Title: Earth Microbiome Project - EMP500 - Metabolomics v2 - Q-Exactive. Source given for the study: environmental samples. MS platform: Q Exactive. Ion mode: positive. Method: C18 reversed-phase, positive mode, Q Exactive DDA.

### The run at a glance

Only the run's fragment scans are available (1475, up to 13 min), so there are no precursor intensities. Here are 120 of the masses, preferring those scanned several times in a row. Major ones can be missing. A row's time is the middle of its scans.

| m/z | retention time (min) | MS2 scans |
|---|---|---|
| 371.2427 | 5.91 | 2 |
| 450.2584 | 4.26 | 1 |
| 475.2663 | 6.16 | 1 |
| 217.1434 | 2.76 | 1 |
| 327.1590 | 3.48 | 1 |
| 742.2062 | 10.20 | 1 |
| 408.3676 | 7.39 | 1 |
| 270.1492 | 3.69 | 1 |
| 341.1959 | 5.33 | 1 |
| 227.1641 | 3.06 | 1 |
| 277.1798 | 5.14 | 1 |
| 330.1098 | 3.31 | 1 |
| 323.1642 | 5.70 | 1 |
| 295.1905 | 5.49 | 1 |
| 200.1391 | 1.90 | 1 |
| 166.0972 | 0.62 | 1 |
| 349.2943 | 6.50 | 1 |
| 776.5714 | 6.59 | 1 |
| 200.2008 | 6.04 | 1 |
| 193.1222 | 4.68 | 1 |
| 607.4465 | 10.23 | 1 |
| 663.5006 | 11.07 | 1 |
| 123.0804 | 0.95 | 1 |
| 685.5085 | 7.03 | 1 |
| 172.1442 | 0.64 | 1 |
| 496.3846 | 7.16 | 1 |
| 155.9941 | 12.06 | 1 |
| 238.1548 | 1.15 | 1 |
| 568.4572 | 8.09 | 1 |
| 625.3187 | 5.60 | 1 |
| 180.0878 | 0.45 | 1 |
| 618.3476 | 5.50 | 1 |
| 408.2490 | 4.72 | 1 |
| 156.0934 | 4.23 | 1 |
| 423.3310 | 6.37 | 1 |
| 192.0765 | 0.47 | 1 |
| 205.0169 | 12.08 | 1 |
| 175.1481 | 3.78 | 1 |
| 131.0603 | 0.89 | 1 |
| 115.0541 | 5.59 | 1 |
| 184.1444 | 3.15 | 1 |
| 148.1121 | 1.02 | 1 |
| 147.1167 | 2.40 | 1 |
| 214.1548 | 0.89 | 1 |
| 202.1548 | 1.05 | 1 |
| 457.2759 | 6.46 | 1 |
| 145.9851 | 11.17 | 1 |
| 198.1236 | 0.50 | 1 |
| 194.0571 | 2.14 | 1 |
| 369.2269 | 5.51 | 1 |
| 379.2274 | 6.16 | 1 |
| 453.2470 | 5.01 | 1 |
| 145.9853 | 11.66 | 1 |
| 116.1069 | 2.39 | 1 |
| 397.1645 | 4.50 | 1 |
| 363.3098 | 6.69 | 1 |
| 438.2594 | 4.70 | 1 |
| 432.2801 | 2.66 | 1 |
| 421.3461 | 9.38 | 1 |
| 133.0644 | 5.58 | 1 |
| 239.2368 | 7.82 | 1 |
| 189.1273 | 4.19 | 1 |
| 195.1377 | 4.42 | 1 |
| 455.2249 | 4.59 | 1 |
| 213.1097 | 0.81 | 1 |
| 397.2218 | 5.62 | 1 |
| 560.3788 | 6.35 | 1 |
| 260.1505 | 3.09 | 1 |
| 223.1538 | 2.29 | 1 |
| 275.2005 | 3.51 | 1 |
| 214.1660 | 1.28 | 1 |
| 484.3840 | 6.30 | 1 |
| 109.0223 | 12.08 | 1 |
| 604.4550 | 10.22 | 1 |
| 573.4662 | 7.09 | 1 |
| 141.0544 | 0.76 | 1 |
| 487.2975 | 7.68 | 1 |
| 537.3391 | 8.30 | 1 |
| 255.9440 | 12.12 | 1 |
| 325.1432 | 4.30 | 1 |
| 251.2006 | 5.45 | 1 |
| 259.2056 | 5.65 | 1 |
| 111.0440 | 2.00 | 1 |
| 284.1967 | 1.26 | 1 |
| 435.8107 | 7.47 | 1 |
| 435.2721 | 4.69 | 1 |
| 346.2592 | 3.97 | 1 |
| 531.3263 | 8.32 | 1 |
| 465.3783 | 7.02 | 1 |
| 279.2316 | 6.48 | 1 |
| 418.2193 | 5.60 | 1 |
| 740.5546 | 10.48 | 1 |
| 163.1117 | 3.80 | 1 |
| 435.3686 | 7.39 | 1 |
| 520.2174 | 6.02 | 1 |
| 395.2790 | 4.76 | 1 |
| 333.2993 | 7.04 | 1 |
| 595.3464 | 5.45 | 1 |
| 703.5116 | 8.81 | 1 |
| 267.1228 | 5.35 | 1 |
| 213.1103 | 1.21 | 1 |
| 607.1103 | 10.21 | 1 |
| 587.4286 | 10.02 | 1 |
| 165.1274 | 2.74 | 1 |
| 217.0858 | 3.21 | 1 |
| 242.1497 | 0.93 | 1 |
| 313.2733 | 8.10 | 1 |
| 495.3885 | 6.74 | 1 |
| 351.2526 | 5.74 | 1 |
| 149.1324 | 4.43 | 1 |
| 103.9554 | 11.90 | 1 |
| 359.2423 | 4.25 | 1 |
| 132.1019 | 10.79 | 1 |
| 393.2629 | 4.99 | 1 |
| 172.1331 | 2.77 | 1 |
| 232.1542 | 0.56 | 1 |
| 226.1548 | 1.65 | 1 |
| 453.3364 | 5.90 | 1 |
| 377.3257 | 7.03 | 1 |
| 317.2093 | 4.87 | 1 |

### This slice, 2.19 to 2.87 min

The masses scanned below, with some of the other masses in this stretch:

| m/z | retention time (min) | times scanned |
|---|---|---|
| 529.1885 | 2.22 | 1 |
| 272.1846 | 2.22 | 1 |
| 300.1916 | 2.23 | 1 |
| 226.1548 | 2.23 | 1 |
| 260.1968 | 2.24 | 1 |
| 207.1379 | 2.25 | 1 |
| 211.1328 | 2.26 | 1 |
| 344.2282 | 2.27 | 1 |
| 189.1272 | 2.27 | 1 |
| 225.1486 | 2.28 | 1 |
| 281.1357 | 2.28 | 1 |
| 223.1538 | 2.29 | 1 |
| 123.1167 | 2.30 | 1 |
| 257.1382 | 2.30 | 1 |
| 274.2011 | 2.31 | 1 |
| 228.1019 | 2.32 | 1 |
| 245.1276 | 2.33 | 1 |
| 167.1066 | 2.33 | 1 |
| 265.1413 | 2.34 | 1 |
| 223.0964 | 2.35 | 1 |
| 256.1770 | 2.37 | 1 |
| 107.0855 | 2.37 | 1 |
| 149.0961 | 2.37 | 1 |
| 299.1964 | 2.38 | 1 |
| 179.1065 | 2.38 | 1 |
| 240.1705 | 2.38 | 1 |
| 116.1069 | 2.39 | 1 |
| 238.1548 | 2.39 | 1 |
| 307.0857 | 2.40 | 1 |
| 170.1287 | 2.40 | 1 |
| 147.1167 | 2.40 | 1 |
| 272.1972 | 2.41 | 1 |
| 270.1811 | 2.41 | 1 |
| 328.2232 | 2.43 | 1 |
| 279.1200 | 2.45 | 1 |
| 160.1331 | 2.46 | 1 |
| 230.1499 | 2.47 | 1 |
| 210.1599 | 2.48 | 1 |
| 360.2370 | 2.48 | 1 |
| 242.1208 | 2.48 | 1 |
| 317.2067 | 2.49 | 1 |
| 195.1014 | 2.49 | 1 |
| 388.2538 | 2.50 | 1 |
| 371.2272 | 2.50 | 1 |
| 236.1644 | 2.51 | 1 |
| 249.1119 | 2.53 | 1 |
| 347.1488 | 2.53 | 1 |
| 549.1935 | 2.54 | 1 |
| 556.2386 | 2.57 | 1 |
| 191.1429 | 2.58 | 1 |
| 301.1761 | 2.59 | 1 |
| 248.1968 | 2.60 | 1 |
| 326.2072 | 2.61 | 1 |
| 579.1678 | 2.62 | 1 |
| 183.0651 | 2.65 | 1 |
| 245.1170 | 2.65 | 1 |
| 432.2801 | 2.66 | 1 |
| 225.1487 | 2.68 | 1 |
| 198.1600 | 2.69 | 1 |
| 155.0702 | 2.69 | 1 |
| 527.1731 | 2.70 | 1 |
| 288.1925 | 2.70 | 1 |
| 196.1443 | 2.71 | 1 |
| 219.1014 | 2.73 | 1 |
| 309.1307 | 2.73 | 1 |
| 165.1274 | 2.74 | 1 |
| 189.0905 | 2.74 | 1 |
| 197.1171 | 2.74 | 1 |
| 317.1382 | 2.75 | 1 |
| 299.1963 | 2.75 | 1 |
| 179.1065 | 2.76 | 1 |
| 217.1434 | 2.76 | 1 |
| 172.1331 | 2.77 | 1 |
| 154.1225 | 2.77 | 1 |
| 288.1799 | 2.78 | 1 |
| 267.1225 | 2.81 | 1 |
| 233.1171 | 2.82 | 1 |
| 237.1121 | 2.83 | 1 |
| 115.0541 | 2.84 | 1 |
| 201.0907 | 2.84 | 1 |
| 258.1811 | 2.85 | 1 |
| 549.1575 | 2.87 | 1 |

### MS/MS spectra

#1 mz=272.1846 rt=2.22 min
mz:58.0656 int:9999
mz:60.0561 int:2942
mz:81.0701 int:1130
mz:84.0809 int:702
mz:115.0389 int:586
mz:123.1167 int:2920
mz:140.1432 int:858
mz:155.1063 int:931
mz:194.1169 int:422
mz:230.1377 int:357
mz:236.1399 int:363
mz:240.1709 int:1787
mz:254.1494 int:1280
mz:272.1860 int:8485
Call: Likely formula C14H25NO4 ([M+H]+, ion C14H26NO4+). Confidence 0.92. Likely class: Fatty Acyls.
Annotated peaks: 58.0656 C3H8N+; 81.0701 C6H9+; 84.0809 C5H10N+; 115.0389 C5H7O3+; 123.1167 C9H15+; 140.1432 C9H18N+; 155.1063 C9H15O2+; 194.1169 C11H16NO2+; 272.1860 C14H26NO4+ precursor
Possible structures for C14H25NO4 [M+H]+ (probability): COC(=O)CCC(=O)OC1CC(C)(C)NC(C)(C)C1 (25%); CC1(C)CC(OC(=O)CCCC(=O)O)CC(C)(C)N1 (23%); CC(CC(=O)OC1CC(C)(C)NC(C)(C)C1)C(=O)O (4%); other (48%)

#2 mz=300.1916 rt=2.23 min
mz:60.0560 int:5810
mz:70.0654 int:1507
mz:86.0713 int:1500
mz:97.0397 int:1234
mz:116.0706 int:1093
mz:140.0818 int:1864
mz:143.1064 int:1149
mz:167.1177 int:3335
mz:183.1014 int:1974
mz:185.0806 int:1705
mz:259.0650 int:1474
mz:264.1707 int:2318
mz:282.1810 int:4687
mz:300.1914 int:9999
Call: Tentative composition C14H26N3O4+. Confidence 0.61.
Annotated peaks: 70.0654 C4H8N+; 86.0713 C3H8N3+; 97.0397 C4H5N2O+; 116.0706 C5H10NO2+; 140.0818 C6H10N3O+; 143.1064 C8H15O2+; 167.1177 C9H15N2O+; 183.1014 C10H15O3+; 185.0806 C9H13O4+; 264.1707 C14H22N3O2+ (loss of 2 H2O); 282.1810 C14H24N3O3+ (loss of H2O); 300.1914 C14H26N3O4+ precursor

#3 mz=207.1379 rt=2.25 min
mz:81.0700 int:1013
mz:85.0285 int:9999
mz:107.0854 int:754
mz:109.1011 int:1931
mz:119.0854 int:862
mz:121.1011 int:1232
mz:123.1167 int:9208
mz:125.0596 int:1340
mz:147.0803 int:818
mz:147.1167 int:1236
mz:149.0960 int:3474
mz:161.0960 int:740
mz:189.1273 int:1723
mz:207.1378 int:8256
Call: Ion formula C13H19O2+; adduct and structure open. Confidence 0.99.
Annotated peaks: 81.0700 C6H9+; 85.0285 C4H5O2+; 107.0854 C8H11+; 109.1011 C8H13+ (loss of C5H6O2); 119.0854 C9H11+ (loss of C4H8O2); 121.1011 C9H13+ (loss of C4H6O2); 123.1167 C9H15+ (loss of C4H4O2); 125.0596 C7H9O2+ (loss of C6H10); 147.0803 C10H11O+ (loss of C3H8O); 147.1167 C11H15+ (loss of C2H4O2); 149.0960 C10H13O+ (loss of C3H6O); 161.0960 C11H13O+ (loss of C2H6O); 189.1273 C13H17O+ (loss of H2O); 207.1378 C13H19O2+ precursor

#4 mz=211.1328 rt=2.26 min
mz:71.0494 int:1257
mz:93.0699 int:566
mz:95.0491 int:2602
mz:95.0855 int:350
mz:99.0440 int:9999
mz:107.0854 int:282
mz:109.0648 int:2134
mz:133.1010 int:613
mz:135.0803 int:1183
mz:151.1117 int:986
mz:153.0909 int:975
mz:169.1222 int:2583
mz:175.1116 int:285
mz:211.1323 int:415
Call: Ion formula C12H19O3+; adduct and structure open. Confidence 1.00.
Annotated peaks: 71.0494 C4H7O+; 93.0699 C7H9+; 95.0491 C6H7O+; 99.0440 C5H7O2+; 109.0648 C7H9O+; 133.1010 C10H13+ (loss of C2H6O3); 135.0803 C9H11O+ (loss of C3H8O2); 151.1117 C10H15O+ (loss of C2H4O2); 153.0909 C9H13O2+ (loss of C3H6O); 169.1222 C10H17O2+ (loss of C2H2O); 211.1323 C12H19O3+ precursor

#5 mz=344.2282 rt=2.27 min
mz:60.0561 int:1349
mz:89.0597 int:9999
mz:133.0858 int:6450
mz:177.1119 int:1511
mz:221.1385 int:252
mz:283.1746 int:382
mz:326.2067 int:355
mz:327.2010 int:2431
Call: [M+NH4]+ of C14H30O8: heptaethylene glycol, OCCOCCOCCOCCOCCOCCOCCO. Confidence 0.95.
Annotated peaks: 89.0597 C4H9O2+ (*CCOCCO); 133.0858 C6H13O3+ (*CCOCCOCCO); 177.1119 C8H17O4+ (*CCOCCOCCOCCO); 327.2010 C14H31O8+ (loss of NH3)
Possible structures for C14H30O8 [M+NH4]+ (probability): heptaethylene glycol, OCCOCCOCCOCCOCCOCCOCCO (95%); other (5%)

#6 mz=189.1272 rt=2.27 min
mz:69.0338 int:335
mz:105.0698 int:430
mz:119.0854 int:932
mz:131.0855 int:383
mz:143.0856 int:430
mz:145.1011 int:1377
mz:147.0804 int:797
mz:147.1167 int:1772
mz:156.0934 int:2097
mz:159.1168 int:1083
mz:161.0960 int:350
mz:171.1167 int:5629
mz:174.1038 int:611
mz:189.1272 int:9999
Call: Ion formula C13H17O+; adduct and structure open. Confidence 1.00.
Annotated peaks: 69.0338 C4H5O+; 105.0698 C8H9+ (loss of C5H8O); 119.0854 C9H11+ (loss of C4H6O); 131.0855 C10H11+ (loss of C3H6O); 143.0856 C11H11+ (loss of C2H6O); 145.1011 C11H13+ (loss of C2H4O); 147.0804 C10H11O+ (loss of C3H6); 147.1167 C11H15+ (loss of C2H2O); 156.0934 C12H12+•; 159.1168 C12H15+ (loss of CH2O); 161.0960 C11H13O+ (loss of C2H4); 171.1167 C13H15+ (loss of H2O); 174.1038 C12H14O+•; 189.1272 C13H17O+ precursor

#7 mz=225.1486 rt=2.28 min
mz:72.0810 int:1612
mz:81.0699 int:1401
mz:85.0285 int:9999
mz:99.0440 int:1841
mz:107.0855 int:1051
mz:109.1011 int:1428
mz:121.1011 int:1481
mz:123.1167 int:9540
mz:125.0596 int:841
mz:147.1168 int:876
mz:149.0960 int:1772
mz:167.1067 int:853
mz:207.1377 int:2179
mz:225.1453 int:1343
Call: Ion formula C13H21O3+; adduct and structure open. Confidence 1.00.
Annotated peaks: 81.0699 C6H9+; 85.0285 C4H5O2+; 99.0440 C5H7O2+; 107.0855 C8H11+; 109.1011 C8H13+; 121.1011 C9H13+; 123.1167 C9H15+; 125.0596 C7H9O2+; 147.1168 C11H15+ (loss of C2H6O3); 149.0960 C10H13O+ (loss of C3H8O2); 167.1067 C10H15O2+ (loss of C3H6O); 207.1377 C13H19O2+ (loss of H2O)

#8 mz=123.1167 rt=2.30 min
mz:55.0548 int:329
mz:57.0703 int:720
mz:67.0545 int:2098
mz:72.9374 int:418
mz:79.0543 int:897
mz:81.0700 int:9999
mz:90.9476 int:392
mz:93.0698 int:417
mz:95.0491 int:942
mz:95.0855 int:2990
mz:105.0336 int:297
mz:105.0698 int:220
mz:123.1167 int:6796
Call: Ion formula C9H15+; adduct and structure open. Confidence 1.00.
Annotated peaks: 57.0703 C4H9+ (loss of C5H6); 67.0545 C5H7+ (loss of C4H8); 79.0543 C6H7+ (loss of C3H8); 81.0700 C6H9+ (loss of C3H6); 93.0698 C7H9+ (loss of C2H6); 95.0855 C7H11+ (loss of C2H4); 123.1167 C9H15+ precursor

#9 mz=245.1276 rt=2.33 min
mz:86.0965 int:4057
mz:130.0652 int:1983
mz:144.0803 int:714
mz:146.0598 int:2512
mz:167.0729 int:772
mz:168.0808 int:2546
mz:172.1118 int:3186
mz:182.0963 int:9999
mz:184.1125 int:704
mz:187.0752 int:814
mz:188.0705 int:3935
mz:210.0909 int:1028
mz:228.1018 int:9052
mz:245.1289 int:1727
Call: Likely formula C14H16N2O2 ([M+H]+, ion C14H17N2O2+). Confidence 0.78.
Annotated peaks: 86.0965 C5H12N+; 130.0652 C9H8N+; 144.0803 C10H10N+; 146.0598 C9H8NO+ (loss of C5H9NO); 168.0808 C12H10N+ (loss of C2H7NO2); 172.1118 C12H14N+ (loss of C2H3NO2); 182.0963 C13H12N+ (loss of CH5NO2); 184.1125 C13H14N+ (loss of CH3NO2); 187.0752 C12H11O2+ (loss of C2H6N2); 188.0705 C11H10NO2+ (loss of C3H7N); 210.0909 C14H12NO+ (loss of H2O + NH3); 228.1018 C14H14NO2+ (loss of NH3); 245.1289 C14H17N2O2+ precursor
Possible structures for C14H16N2O2 [M+H]+ (probability): CC1(C)NC(C(=O)O)Cc2c1[nH]c1ccccc21 (40%); CCC1NC(C(=O)O)Cc2c1[nH]c1ccccc21 (26%); other (34%)

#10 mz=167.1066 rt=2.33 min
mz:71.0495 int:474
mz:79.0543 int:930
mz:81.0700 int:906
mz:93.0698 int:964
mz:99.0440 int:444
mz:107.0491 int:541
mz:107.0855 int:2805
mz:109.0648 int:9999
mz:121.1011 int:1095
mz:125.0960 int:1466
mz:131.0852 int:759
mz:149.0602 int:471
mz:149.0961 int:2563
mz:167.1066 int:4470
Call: Ion formula C10H15O2+; adduct and structure open. Confidence 1.00.
Annotated peaks: 71.0495 C4H7O+ (loss of C6H8O); 79.0543 C6H7+ (loss of C4H8O2); 81.0700 C6H9+ (loss of C4H6O2); 93.0698 C7H9+ (loss of C3H6O2); 99.0440 C5H7O2+ (loss of C5H8); 107.0491 C7H7O+ (loss of C3H8O); 107.0855 C8H11+ (loss of C2H4O2); 109.0648 C7H9O+ (loss of C3H6O); 121.1011 C9H13+ (loss of CH2O2); 125.0960 C8H13O+ (loss of C2H2O); 131.0852 C10H11+ (loss of 2 H2O); 149.0961 C10H13O+ (loss of H2O); 167.1066 C10H15O2+ precursor

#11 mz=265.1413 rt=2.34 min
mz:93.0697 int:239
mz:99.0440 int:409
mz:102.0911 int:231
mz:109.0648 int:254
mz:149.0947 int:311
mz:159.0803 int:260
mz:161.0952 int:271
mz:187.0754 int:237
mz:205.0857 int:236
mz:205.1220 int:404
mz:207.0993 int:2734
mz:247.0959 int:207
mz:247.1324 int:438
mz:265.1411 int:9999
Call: Tentative composition C13H22NaO4+. Another ion of the same compound would help confirm this. Confidence 0.84.
Annotated peaks: 93.0697 C7H9+; 99.0440 C5H7O2+; 109.0648 C7H9O+; 159.0803 C11H11O+; 161.0952 C11H13O+; 205.1220 C13H17O2+; 207.0993 C10H16NaO3+ (loss of C3H6O); 265.1411 C13H22NaO4+ precursor

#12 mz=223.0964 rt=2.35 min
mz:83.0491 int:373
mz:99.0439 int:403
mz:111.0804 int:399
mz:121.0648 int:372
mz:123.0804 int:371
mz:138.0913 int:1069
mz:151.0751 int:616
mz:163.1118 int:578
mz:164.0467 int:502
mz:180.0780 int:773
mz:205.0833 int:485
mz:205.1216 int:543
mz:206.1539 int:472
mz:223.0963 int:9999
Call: Ion formula C12H15O4+; adduct and structure open. Confidence 0.97.
Annotated peaks: 83.0491 C5H7O+; 99.0439 C5H7O2+; 111.0804 C7H11O+; 121.0648 C8H9O+; 123.0804 C8H11O+; 151.0751 C9H11O2+ (loss of C3H4O2); 164.0467 C9H8O3+•; 180.0780 C10H12O3+•; 223.0963 C12H15O4+ precursor

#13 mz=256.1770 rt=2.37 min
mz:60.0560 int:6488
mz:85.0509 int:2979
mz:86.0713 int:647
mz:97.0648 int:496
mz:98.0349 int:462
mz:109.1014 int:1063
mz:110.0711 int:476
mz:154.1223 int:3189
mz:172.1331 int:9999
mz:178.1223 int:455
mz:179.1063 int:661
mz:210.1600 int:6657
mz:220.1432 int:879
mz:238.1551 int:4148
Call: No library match. Candidate ion formulas, none certain: C11H22N5O2+, score 0.27. By mass alone: 109.1014 C8H13+, 86.0713 C3H8N3+.

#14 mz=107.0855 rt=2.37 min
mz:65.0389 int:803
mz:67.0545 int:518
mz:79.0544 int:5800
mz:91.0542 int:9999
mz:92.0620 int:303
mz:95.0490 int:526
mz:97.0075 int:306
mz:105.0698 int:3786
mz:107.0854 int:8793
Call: Ion formula C8H11+; adduct and structure open. Confidence 1.00.
Annotated peaks: 65.0389 C5H5+ (loss of C3H6); 67.0545 C5H7+ (loss of C3H4); 79.0544 C6H7+ (loss of C2H4); 91.0542 C7H7+ (loss of CH4); 107.0854 C8H11+ precursor

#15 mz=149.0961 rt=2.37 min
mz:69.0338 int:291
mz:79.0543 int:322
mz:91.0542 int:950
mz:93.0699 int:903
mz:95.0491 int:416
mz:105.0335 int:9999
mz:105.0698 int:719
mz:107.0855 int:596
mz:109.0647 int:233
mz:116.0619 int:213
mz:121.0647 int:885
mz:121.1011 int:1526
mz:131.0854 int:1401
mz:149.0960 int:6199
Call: Ion formula C10H13O+; adduct and structure open. Confidence 1.00.
Annotated peaks: 91.0542 C7H7+ (loss of C3H6O); 93.0699 C7H9+ (loss of C3H4O); 95.0491 C6H7O+ (loss of C4H6); 105.0335 C7H5O+ (loss of C3H8); 105.0698 C8H9+ (loss of C2H4O); 107.0855 C8H11+ (loss of C2H2O); 121.0647 C8H9O+ (loss of C2H4); 121.1011 C9H13+ (loss of CO); 131.0854 C10H11+ (loss of H2O); 149.0960 C10H13O+ precursor

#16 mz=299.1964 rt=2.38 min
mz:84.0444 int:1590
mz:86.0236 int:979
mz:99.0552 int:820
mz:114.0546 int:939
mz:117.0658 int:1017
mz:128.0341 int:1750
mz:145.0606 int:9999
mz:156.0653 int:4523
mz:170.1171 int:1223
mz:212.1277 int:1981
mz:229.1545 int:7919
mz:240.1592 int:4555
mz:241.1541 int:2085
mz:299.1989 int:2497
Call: Likely formula C15H26N2O4 ([M+H]+, ion C15H27N2O4+). Confidence 0.96. Likely class: Carboxylic acids and derivatives.
Annotated peaks: 84.0444 C4H6NO+; 86.0236 C3H4NO2+; 99.0552 C4H7N2O+; 114.0546 C5H8NO2+; 117.0658 C4H9N2O2+; 128.0341 C5H6NO3+; 145.0606 C5H9N2O3+; 156.0653 C7H10NO3+; 170.1171 C9H16NO2+; 212.1277 C11H18NO3+ (loss of C4H9NO); 229.1545 C11H21N2O3+ (loss of C4H6O); 240.1592 C13H22NO3+ (loss of C2H5NO); 241.1541 C12H21N2O3+ (loss of C3H6O); 299.1989 C15H27N2O4+ precursor

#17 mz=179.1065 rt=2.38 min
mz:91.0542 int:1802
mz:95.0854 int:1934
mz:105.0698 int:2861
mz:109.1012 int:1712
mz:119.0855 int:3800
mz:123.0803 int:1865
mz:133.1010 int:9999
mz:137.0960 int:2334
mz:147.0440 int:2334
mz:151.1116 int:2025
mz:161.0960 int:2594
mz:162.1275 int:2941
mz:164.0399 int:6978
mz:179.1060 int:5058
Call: Likely formula C11H14O2 ([M+H]+, ion C11H15O2+). Confidence 0.74.
Annotated peaks: 91.0542 C7H7+ (loss of C4H8O2); 95.0854 C7H11+ (loss of C4H4O2); 105.0698 C8H9+ (loss of C3H6O2); 109.1012 C8H13+ (loss of C3H2O2); 119.0855 C9H11+ (loss of C2H4O2); 123.0803 C8H11O+ (loss of C3H4O); 133.1010 C10H13+ (loss of CH2O2); 137.0960 C9H13O+ (loss of C2H2O); 151.1116 C10H15O+ (loss of CO); 161.0960 C11H13O+ (loss of H2O); 179.1060 C11H15O2+ precursor
Possible structures (probability): Loliolide, CC1(C)CC(O)CC2(C)OC(=O)C=C12 as [M+H-H2O]+ (19%); 4a,7-dimethyl-6,8a-dihydro-5H-chromen-2-one, CC1=CC2OC(=O)C=CC2(C)CC1 as [M+H]+ (4%); other (77%)

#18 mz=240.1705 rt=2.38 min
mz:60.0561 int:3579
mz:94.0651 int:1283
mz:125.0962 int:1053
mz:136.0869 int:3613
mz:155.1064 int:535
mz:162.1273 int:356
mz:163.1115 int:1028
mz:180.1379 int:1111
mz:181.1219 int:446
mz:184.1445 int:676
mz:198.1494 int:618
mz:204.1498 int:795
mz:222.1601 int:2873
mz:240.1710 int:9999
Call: Ion formula C12H22N3O2+; adduct and structure open. Confidence 0.97.
Annotated peaks: 94.0651 C6H8N+; 125.0962 C8H13O+; 136.0869 C7H10N3+; 155.1064 C9H15O2+ (loss of C3H7N3); 162.1273 C11H16N+ (loss of CH6N2O2); 163.1115 C11H15O+ (loss of CH7N3O); 180.1379 C11H18NO+ (loss of CH4N2O); 181.1219 C11H17O2+ (loss of CH5N3); 184.1445 C9H18N3O+ (loss of C3H4O); 198.1494 C11H20NO2+ (loss of CH2N2); 204.1498 C12H18N3+ (loss of 2 H2O); 222.1601 C12H20N3O+ (loss of H2O); 240.1710 C12H22N3O2+ precursor

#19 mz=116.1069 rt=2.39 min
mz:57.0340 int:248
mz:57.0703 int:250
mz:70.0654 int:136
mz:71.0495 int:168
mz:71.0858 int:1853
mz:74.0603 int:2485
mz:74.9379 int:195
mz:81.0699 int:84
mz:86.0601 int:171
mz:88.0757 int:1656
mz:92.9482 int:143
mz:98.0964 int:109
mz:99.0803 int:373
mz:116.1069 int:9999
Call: Ion formula C6H14NO+; adduct and structure open. Confidence 1.00. Likely class: Fatty Acyls.
Annotated peaks: 57.0340 C3H5O+ (loss of C3H9N); 57.0703 C4H9+ (loss of C2H5NO); 70.0654 C4H8N+ (loss of C2H6O); 71.0495 C4H7O+ (loss of C2H7N); 71.0858 C5H11+ (loss of CH3NO); 74.0603 C3H8NO+ (loss of C3H6); 86.0601 C4H8NO+ (loss of C2H6); 88.0757 C4H10NO+ (loss of C2H4); 98.0964 C6H12N+ (loss of H2O); 99.0803 C6H11O+ (loss of NH3); 116.1069 C6H14NO+ precursor

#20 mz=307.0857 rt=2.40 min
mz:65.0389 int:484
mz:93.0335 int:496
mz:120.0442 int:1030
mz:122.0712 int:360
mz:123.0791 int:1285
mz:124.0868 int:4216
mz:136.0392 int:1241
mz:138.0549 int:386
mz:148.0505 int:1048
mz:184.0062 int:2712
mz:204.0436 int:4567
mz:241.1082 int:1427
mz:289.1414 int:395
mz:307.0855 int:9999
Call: Likely Cc1cc(C)nc(NS(=O)(=O)c2ccc(NC=O)cc2)n1 (C13H14N4O3S, [M+H]+). Confidence 0.73. Likely class: Benzene and substituted derivatives.
Annotated peaks: 65.0389 C5H5+; 93.0335 C6H5O+; 120.0442 C7H6NO+ (*c1ccc(NC=O)cc1); 122.0712 C6H8N3+ (*Nc1nc(C)cc(C)n1); 123.0791 C6H9N3+•; 124.0868 C6H10N3+ (*Nc1nc(C)cc(C)n1); 136.0392 C7H6NO2+; 138.0549 C7H8NO2+; 148.0505 C7H6N3O+; 184.0062 C7H6NO3S+ (*S(=O)(=O)c1ccc(NC=O)cc1); 204.0436 C6H10N3O3S+; 241.1082 C13H13N4O+ (loss of H2O2S); 307.0855 C13H15N4O3S+ precursor
Possible structures for C13H14N4O3S [M+H]+ (probability): Cc1cc(C)nc(NS(=O)(=O)c2ccc(NC=O)cc2)n1 (73%); other (27%)

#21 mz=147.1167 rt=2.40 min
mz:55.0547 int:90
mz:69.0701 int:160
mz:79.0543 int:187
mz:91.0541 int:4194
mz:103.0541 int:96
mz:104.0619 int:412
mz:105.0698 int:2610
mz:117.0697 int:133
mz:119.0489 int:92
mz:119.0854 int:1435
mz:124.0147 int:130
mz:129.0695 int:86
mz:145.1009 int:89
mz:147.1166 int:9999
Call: Ion formula C11H15+; adduct and structure open. Confidence 1.00.
Annotated peaks: 79.0543 C6H7+ (loss of C5H8); 91.0541 C7H7+ (loss of C4H8); 105.0698 C8H9+ (loss of C3H6); 119.0854 C9H11+ (loss of C2H4); 147.1166 C11H15+ precursor

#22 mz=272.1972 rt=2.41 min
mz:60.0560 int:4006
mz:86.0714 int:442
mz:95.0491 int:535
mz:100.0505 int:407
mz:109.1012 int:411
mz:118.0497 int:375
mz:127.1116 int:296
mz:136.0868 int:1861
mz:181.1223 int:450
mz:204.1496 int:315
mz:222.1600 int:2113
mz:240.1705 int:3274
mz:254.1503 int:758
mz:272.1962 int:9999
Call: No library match. Candidate ion formulas, none certain: C13H26N3O3+, score 0.76. If right, neutral C13H25N3O3, [M+H]+. Assuming C13H26N3O3+: peaks explained: 240.1705 C12H22N3O2+, 222.1600 C12H20N3O+, 204.1496 C12H18N3+, 181.1223 C11H17O2+, 136.0868 C7H10N3+, 127.1116 C8H15O+, 118.0497 C4H8NO3+, 109.1012 C8H13+, 100.0505 C3H6N3O+, 95.0491 C6H7O+, 86.0714 C3H8N3+. Losses from the precursor: CH4O to 240.1705.

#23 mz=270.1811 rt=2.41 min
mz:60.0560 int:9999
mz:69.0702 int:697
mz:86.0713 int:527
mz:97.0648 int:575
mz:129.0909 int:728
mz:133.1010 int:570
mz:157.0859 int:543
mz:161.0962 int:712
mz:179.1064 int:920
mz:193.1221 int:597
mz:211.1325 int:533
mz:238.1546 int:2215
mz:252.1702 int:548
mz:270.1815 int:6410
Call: Likely formula C13H23N3O3 ([M+H]+, ion C13H24N3O3+). This scan alone may not settle the call. Confidence 0.85.
Annotated peaks: 69.0702 C5H9+; 86.0713 C3H8N3+; 97.0648 C6H9O+; 129.0909 C7H13O2+; 133.1010 C10H13+; 157.0859 C8H13O3+; 161.0962 C11H13O+; 179.1064 C11H15O2+ (loss of C2H9N3O); 193.1221 C12H17O2+ (loss of CH7N3O); 211.1325 C12H19O3+ (loss of CH5N3); 238.1546 C12H20N3O2+ (loss of CH4O); 252.1702 C13H22N3O2+ (loss of H2O); 270.1815 C13H24N3O3+ precursor

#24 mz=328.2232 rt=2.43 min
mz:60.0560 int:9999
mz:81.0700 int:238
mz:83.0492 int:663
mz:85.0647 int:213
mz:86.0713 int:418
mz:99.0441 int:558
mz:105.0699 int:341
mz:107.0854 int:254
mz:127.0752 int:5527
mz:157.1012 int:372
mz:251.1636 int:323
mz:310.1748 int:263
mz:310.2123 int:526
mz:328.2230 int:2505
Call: Tentative composition C16H30N3O4+. Confidence 0.87.
Annotated peaks: 83.0492 C5H7O+; 86.0713 C3H8N3+; 99.0441 C5H7O2+; 127.0752 C7H11O2+; 310.2123 C16H28N3O3+ (loss of H2O); 328.2230 C16H30N3O4+ precursor

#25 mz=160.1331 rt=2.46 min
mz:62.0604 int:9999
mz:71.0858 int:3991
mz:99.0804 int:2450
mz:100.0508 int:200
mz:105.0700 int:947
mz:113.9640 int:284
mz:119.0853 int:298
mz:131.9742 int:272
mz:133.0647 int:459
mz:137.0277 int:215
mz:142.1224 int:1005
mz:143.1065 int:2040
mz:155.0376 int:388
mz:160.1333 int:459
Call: Ion formula C8H18NO2+; adduct and structure open. Confidence 1.00.
Annotated peaks: 62.0604 C2H8NO+ (loss of C6H10O); 71.0858 C5H11+ (loss of C3H7NO2); 99.0804 C6H11O+ (loss of C2H7NO); 142.1224 C8H16NO+ (loss of H2O); 143.1065 C8H15O2+ (loss of NH3); 160.1333 C8H18NO2+ precursor

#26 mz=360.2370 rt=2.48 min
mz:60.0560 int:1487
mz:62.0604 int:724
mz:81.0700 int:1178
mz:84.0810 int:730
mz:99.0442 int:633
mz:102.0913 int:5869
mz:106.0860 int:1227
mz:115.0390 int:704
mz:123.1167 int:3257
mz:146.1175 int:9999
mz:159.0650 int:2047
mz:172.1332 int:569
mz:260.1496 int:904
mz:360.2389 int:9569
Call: Likely formula C18H33NO6 ([M+H]+, ion C18H34NO6+). Confidence 0.98.
Annotated peaks: 62.0604 C2H8NO+; 81.0700 C6H9+; 84.0810 C5H10N+; 99.0442 C5H7O2+; 102.0913 C5H12NO+; 106.0860 C4H12NO2+; 115.0390 C5H7O3+; 123.1167 C9H15+; 146.1175 C7H16NO2+; 159.0650 C7H11O4+; 172.1332 C9H18NO2+; 260.1496 C12H22NO5+; 360.2389 C18H34NO6+ precursor
Possible structures for C18H33NO6 [M+H]+ (probability): COC(=O)CCC(=O)OC1CC(C)(C)N(OCC(C)(C)O)C(C)(C)C1 (4%); CC(C)(O)CON1C(C)(C)CC(OC(=O)CCCC(=O)O)CC1(C)C (3%); CC1(C)CC(O)CC(C)(C)N1CCOCCOC(=O)CCCC(=O)O (in silico) (3%); other (90%)

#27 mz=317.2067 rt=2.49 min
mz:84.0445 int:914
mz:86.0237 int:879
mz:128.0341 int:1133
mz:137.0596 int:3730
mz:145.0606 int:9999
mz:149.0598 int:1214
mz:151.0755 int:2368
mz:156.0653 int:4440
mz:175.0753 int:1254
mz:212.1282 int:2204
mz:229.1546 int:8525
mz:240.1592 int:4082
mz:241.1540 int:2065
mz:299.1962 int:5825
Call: Tentative composition C15H29N2O5+. Confidence 0.61.
Annotated peaks: 84.0445 C4H6NO+; 86.0237 C3H4NO2+; 128.0341 C5H6NO3+; 137.0596 C8H9O2+; 145.0606 C5H9N2O3+; 149.0598 C9H9O2+; 151.0755 C9H11O2+; 156.0653 C7H10NO3+; 212.1282 C11H18NO3+; 229.1546 C11H21N2O3+ (loss of C4H8O2); 240.1592 C13H22NO3+ (loss of C2H7NO2); 241.1540 C12H21N2O3+ (loss of C3H8O2); 299.1962 C15H27N2O4+ (loss of H2O)

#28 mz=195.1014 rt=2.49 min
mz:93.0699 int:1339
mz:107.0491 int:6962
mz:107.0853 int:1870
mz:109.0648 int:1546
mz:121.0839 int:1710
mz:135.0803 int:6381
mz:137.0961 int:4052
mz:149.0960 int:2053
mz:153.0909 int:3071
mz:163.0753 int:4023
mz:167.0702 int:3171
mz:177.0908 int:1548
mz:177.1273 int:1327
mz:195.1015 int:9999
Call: Precursor ion composition C11H15O3+; no structure assigned.
Annotated peaks: 93.0699 C7H9+; 107.0491 C7H7O+ (loss of C4H8O2); 107.0853 C8H11+ (loss of C3H4O3); 109.0648 C7H9O+ (loss of C4H6O2); 135.0803 C9H11O+ (loss of C2H4O2); 137.0961 C9H13O+ (loss of C2H2O2); 149.0960 C10H13O+ (loss of CH2O2); 153.0909 C9H13O2+ (loss of C2H2O); 163.0753 C10H11O2+ (loss of CH4O); 167.0702 C9H11O3+ (loss of C2H4); 177.0908 C11H13O2+ (loss of H2O); 195.1015 C11H15O3+ precursor

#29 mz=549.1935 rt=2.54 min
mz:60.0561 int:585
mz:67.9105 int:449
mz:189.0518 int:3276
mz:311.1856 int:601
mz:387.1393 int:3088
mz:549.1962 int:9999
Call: Tentative composition C25H34NaO12+. Confidence 0.90.
Annotated peaks: 189.0518 C9H10NaO3+; 311.1856 C17H27O5+; 549.1962 C25H34NaO12+ precursor

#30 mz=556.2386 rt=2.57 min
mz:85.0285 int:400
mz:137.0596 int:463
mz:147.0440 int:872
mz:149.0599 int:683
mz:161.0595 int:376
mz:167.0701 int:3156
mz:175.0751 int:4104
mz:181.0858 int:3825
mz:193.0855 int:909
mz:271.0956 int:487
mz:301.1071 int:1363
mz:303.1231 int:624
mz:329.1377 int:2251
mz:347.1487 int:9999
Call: Likely formula C26H34O12 ([M+NH4]+, ion C26H38NO12+). Confidence 0.99. Likely class: 2-arylbenzofuran flavonoids.
Annotated peaks: 137.0596 C8H9O2+; 147.0440 C9H7O2+; 149.0599 C9H9O2+; 167.0701 C9H11O3+; 175.0751 C11H11O2+; 181.0858 C10H13O3+; 193.0855 C11H13O3+; 271.0956 C16H15O4+; 301.1071 C17H17O5+; 303.1231 C17H19O5+; 329.1377 C19H21O5+; 347.1487 C19H23O6+

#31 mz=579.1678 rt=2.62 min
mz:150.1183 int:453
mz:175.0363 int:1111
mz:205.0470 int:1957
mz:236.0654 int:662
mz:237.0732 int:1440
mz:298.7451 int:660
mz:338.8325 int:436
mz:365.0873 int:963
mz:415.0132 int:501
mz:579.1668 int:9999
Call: Likely formula C25H32O14 ([M+Na]+, ion C25H32NaO14+). Confidence 0.95.
Annotated peaks: 175.0363 C8H8NaO3+; 205.0470 C9H10NaO4+; 236.0654 C10H13NaO5+•; 237.0732 C10H14NaO5+; 365.0873 C17H17O9+; 415.0132 C15H11O14+; 579.1668 C25H32NaO14+ precursor
Possible structures for C25H32O14 [M+Na]+ (probability): COc1cc(C(O)C(O)CO)ccc1OC1OC(COC(=O)c2cc(OC)c(O)c(OC)c2)C(O)C(O)C1O (in silico) (15%); COc1cc(C(=O)OCC2OC(Oc3c(OC)cc(C(O)CO)cc3OC)C(O)C(O)C2O)cc(OC)c1O (in silico) (3%); other (82%)

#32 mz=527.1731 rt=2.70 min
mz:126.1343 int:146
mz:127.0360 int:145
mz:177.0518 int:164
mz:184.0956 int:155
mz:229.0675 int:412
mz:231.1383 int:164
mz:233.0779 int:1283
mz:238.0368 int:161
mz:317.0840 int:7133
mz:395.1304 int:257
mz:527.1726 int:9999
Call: Likely formula C22H32O13 ([M+Na]+, ion C22H32NaO13+). Confidence 0.98. Likely class: Organooxygen compounds.
Annotated peaks: 229.0675 C8H14NaO6+; 233.0779 C11H14NaO4+; 317.0840 C11H18NaO9+; 527.1726 C22H32NaO13+ precursor
Possible structures for C22H32O13 [M+Na]+ (probability): CCC(=O)c1cc(OC)c(OC2OC(COC3OCC(O)(CO)C3O)C(O)C(O)C2O)c(OC)c1 (in silico) (15%); COc1cc(C=CCO)cc(OC)c1OC1OC(COC2OCC(O)(CO)C2O)C(O)C(O)C1O (4%); CCC(=O)c1cc(OC)c(OC2OC(COC3(O)COCC3(O)CO)C(O)C(O)C2O)c(OC)c1 (in silico) (3%); other (78%)

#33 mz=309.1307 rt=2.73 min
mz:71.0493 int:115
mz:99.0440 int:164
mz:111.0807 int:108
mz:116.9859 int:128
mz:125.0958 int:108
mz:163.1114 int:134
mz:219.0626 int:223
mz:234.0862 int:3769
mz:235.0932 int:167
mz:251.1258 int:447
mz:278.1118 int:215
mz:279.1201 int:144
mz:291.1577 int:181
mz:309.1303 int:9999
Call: Likely formula C14H22O6 ([M+Na]+, ion C14H22NaO6+). Confidence 0.95. Likely class: Benzene and substituted derivatives.
Annotated peaks: 99.0440 C5H7O2+; 219.0626 C10H12NaO4+ (loss of C4H10O2); 234.0862 C11H15NaO4+•; 235.0932 C11H16NaO4+ (loss of C3H6O2); 251.1258 C12H20NaO4+ (loss of C2H2O2); 309.1303 C14H22NaO6+ precursor
Possible structures for C14H22O6 [M+Na]+ (probability): COc1cc(CCCO)cc(OC)c1OC(CO)CO (52%); other (48%)

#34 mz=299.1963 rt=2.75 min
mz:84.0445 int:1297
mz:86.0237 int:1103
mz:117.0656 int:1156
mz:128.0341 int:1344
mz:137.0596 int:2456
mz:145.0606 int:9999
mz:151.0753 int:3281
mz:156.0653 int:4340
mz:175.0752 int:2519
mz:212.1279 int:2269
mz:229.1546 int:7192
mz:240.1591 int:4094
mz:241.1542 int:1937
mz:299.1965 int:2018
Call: Ion formula C15H27N2O4+; adduct and structure open. Confidence 1.00. Likely class: Carboxylic acids and derivatives.
Annotated peaks: 84.0445 C4H6NO+; 86.0237 C3H4NO2+; 117.0656 C4H9N2O2+; 128.0341 C5H6NO3+; 137.0596 C8H9O2+; 145.0606 C5H9N2O3+; 151.0753 C9H11O2+; 156.0653 C7H10NO3+; 212.1279 C11H18NO3+ (loss of C4H9NO); 229.1546 C11H21N2O3+ (loss of C4H6O); 240.1591 C13H22NO3+ (loss of C2H5NO); 241.1542 C12H21N2O3+ (loss of C3H6O); 299.1965 C15H27N2O4+ precursor

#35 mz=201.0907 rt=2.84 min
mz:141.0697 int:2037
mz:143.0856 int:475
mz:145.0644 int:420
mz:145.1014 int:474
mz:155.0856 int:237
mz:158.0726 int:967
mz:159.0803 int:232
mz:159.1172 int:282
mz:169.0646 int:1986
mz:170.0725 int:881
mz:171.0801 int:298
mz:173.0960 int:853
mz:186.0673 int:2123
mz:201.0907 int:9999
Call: Ion formula C13H13O2+; adduct and structure open. Confidence 1.00.
Annotated peaks: 141.0697 C11H9+ (loss of C2H4O2); 143.0856 C11H11+ (loss of C2H2O2); 145.0644 C10H9O+ (loss of C3H4O); 145.1014 C11H13+ (loss of C2O2); 155.0856 C12H11+ (loss of CH2O2); 158.0726 C11H10O+•; 159.0803 C11H11O+ (loss of C2H2O); 169.0646 C12H9O+ (loss of CH4O); 170.0725 C12H10O+•; 171.0801 C12H11O+ (loss of CH2O); 173.0960 C12H13O+ (loss of CO); 186.0673 C12H10O2+•; 201.0907 C13H13O2+ precursor

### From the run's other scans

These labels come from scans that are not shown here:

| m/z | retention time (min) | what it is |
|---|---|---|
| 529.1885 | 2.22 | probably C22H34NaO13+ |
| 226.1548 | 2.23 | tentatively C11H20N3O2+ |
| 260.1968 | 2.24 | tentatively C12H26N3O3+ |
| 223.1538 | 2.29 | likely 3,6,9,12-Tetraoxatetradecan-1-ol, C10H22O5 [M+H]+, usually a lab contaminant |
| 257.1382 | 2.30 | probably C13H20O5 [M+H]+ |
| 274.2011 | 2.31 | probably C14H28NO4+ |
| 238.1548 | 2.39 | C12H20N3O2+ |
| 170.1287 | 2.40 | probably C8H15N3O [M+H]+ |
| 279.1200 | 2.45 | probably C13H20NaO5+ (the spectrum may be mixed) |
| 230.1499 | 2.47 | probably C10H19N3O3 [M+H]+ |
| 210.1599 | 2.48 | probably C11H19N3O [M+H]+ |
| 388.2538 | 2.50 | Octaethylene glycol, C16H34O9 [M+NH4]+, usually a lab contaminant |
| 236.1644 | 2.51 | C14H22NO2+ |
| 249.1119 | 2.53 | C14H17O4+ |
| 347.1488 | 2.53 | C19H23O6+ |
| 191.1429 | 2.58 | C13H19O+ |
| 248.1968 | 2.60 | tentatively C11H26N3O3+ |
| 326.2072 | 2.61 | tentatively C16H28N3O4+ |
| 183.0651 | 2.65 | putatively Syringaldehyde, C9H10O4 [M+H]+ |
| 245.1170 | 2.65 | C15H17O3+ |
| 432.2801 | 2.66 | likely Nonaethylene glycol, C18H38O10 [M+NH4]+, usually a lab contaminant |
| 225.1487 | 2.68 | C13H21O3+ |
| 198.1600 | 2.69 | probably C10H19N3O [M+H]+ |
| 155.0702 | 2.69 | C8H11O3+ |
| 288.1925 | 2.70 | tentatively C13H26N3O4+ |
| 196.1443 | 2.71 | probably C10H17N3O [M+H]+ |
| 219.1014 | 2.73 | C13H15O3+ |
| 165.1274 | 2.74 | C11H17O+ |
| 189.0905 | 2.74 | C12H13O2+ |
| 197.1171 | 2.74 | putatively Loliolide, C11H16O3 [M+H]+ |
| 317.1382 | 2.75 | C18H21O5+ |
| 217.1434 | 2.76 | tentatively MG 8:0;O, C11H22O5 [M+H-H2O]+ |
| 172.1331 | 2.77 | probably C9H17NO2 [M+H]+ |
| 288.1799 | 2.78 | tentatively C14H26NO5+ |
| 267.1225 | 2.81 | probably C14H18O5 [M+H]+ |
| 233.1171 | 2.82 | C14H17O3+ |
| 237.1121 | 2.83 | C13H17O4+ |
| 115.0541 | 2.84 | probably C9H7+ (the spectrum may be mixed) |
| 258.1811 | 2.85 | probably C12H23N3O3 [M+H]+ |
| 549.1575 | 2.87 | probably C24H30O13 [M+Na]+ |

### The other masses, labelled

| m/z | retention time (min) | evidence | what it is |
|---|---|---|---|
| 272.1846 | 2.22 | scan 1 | probably C14H25NO4 [M+H]+ |
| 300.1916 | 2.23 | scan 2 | tentatively C14H26N3O4+ |
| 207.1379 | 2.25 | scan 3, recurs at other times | C13H19O2+ (perhaps background, or a peak's tail) |
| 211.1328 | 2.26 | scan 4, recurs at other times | C12H19O3+ (perhaps background, or a peak's tail) |
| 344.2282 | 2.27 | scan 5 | heptaethylene glycol, C14H30O8 [M+NH4]+, usually a lab contaminant |
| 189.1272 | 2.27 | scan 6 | C13H17O+ |
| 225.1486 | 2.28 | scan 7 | C13H21O3+ |
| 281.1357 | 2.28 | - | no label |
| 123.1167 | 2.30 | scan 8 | C9H15+ |
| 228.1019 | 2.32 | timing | probably [M+H-NH3]+ of the molecule that gives 245.1276 (C14H16N2O2) |
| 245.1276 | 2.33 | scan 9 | probably C14H16N2O2 [M+H]+ |
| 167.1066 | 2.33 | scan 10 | C10H15O2+ |
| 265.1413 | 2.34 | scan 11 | tentatively C13H22NaO4+ |
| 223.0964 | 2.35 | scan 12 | C12H15O4+ |
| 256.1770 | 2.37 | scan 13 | no label |
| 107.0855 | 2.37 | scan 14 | C8H11+ |
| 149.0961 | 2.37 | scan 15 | C10H13O+ |
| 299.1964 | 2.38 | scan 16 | probably C15H26N2O4 [M+H]+ |
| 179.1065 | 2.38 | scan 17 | probably C11H14O2 [M+H]+ |
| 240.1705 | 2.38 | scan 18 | C12H22N3O2+ |
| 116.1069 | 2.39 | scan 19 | C6H14NO+ |
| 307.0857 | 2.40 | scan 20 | likely Cc1cc(C)nc(NS(=O)(=O)c2ccc(NC=O)cc2)n1, C13H14N4O3S [M+H]+ |
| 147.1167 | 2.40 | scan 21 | C11H15+ |
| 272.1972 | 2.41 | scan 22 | no label |
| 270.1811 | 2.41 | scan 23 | probably C13H23N3O3 [M+H]+ |
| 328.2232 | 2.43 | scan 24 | tentatively C16H30N3O4+ |
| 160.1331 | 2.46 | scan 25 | C8H18NO2+ |
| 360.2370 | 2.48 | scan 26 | probably C18H33NO6 [M+H]+ |
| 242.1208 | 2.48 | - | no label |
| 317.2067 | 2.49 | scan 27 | tentatively C15H29N2O5+ |
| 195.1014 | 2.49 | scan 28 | C11H15O3+ |
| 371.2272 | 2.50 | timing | probably [M+H]+ of the molecule that gives 388.2538 (Octaethylene glycol), usually a lab contaminant |
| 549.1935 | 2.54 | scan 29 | tentatively C25H34NaO12+ |
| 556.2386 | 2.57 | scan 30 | probably C26H34O12 [M+NH4]+ |
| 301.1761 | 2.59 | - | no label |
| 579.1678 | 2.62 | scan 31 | probably C25H32O14 [M+Na]+ |
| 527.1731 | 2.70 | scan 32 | probably C22H32O13 [M+Na]+ |
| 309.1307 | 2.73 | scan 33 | probably C14H22O6 [M+Na]+ |
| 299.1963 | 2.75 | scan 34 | C15H27N2O4+ |
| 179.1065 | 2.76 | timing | probably [M+H-H2O]+ of the molecule that gives 197.1171 (putatively Loliolide) |
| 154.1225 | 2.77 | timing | probably [M+H-H2O]+ of the molecule that gives 172.1331 (C9H17NO2) |
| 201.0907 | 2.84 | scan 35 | C13H13O2+ |

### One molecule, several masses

- At 2.33 min, 2 masses probably come from one molecule, C14H16N2O2: 245.1276 [M+H]+ and 228.1019 [M+H-NH3]+.
- At 2.50 min, 2 masses probably come from one molecule, Octaethylene glycol (C16H34O9), usually a lab contaminant: 388.2538 [M+NH4]+ and 371.2272 [M+H]+.
- At 2.74 min, 2 masses probably come from one molecule, putatively Loliolide (C11H16O3): 197.1171 [M+H]+ and 179.1065 [M+H-H2O]+.
- At 2.77 min, 2 masses probably come from one molecule, C9H17NO2: 172.1331 [M+H]+ and 154.1225 [M+H-H2O]+.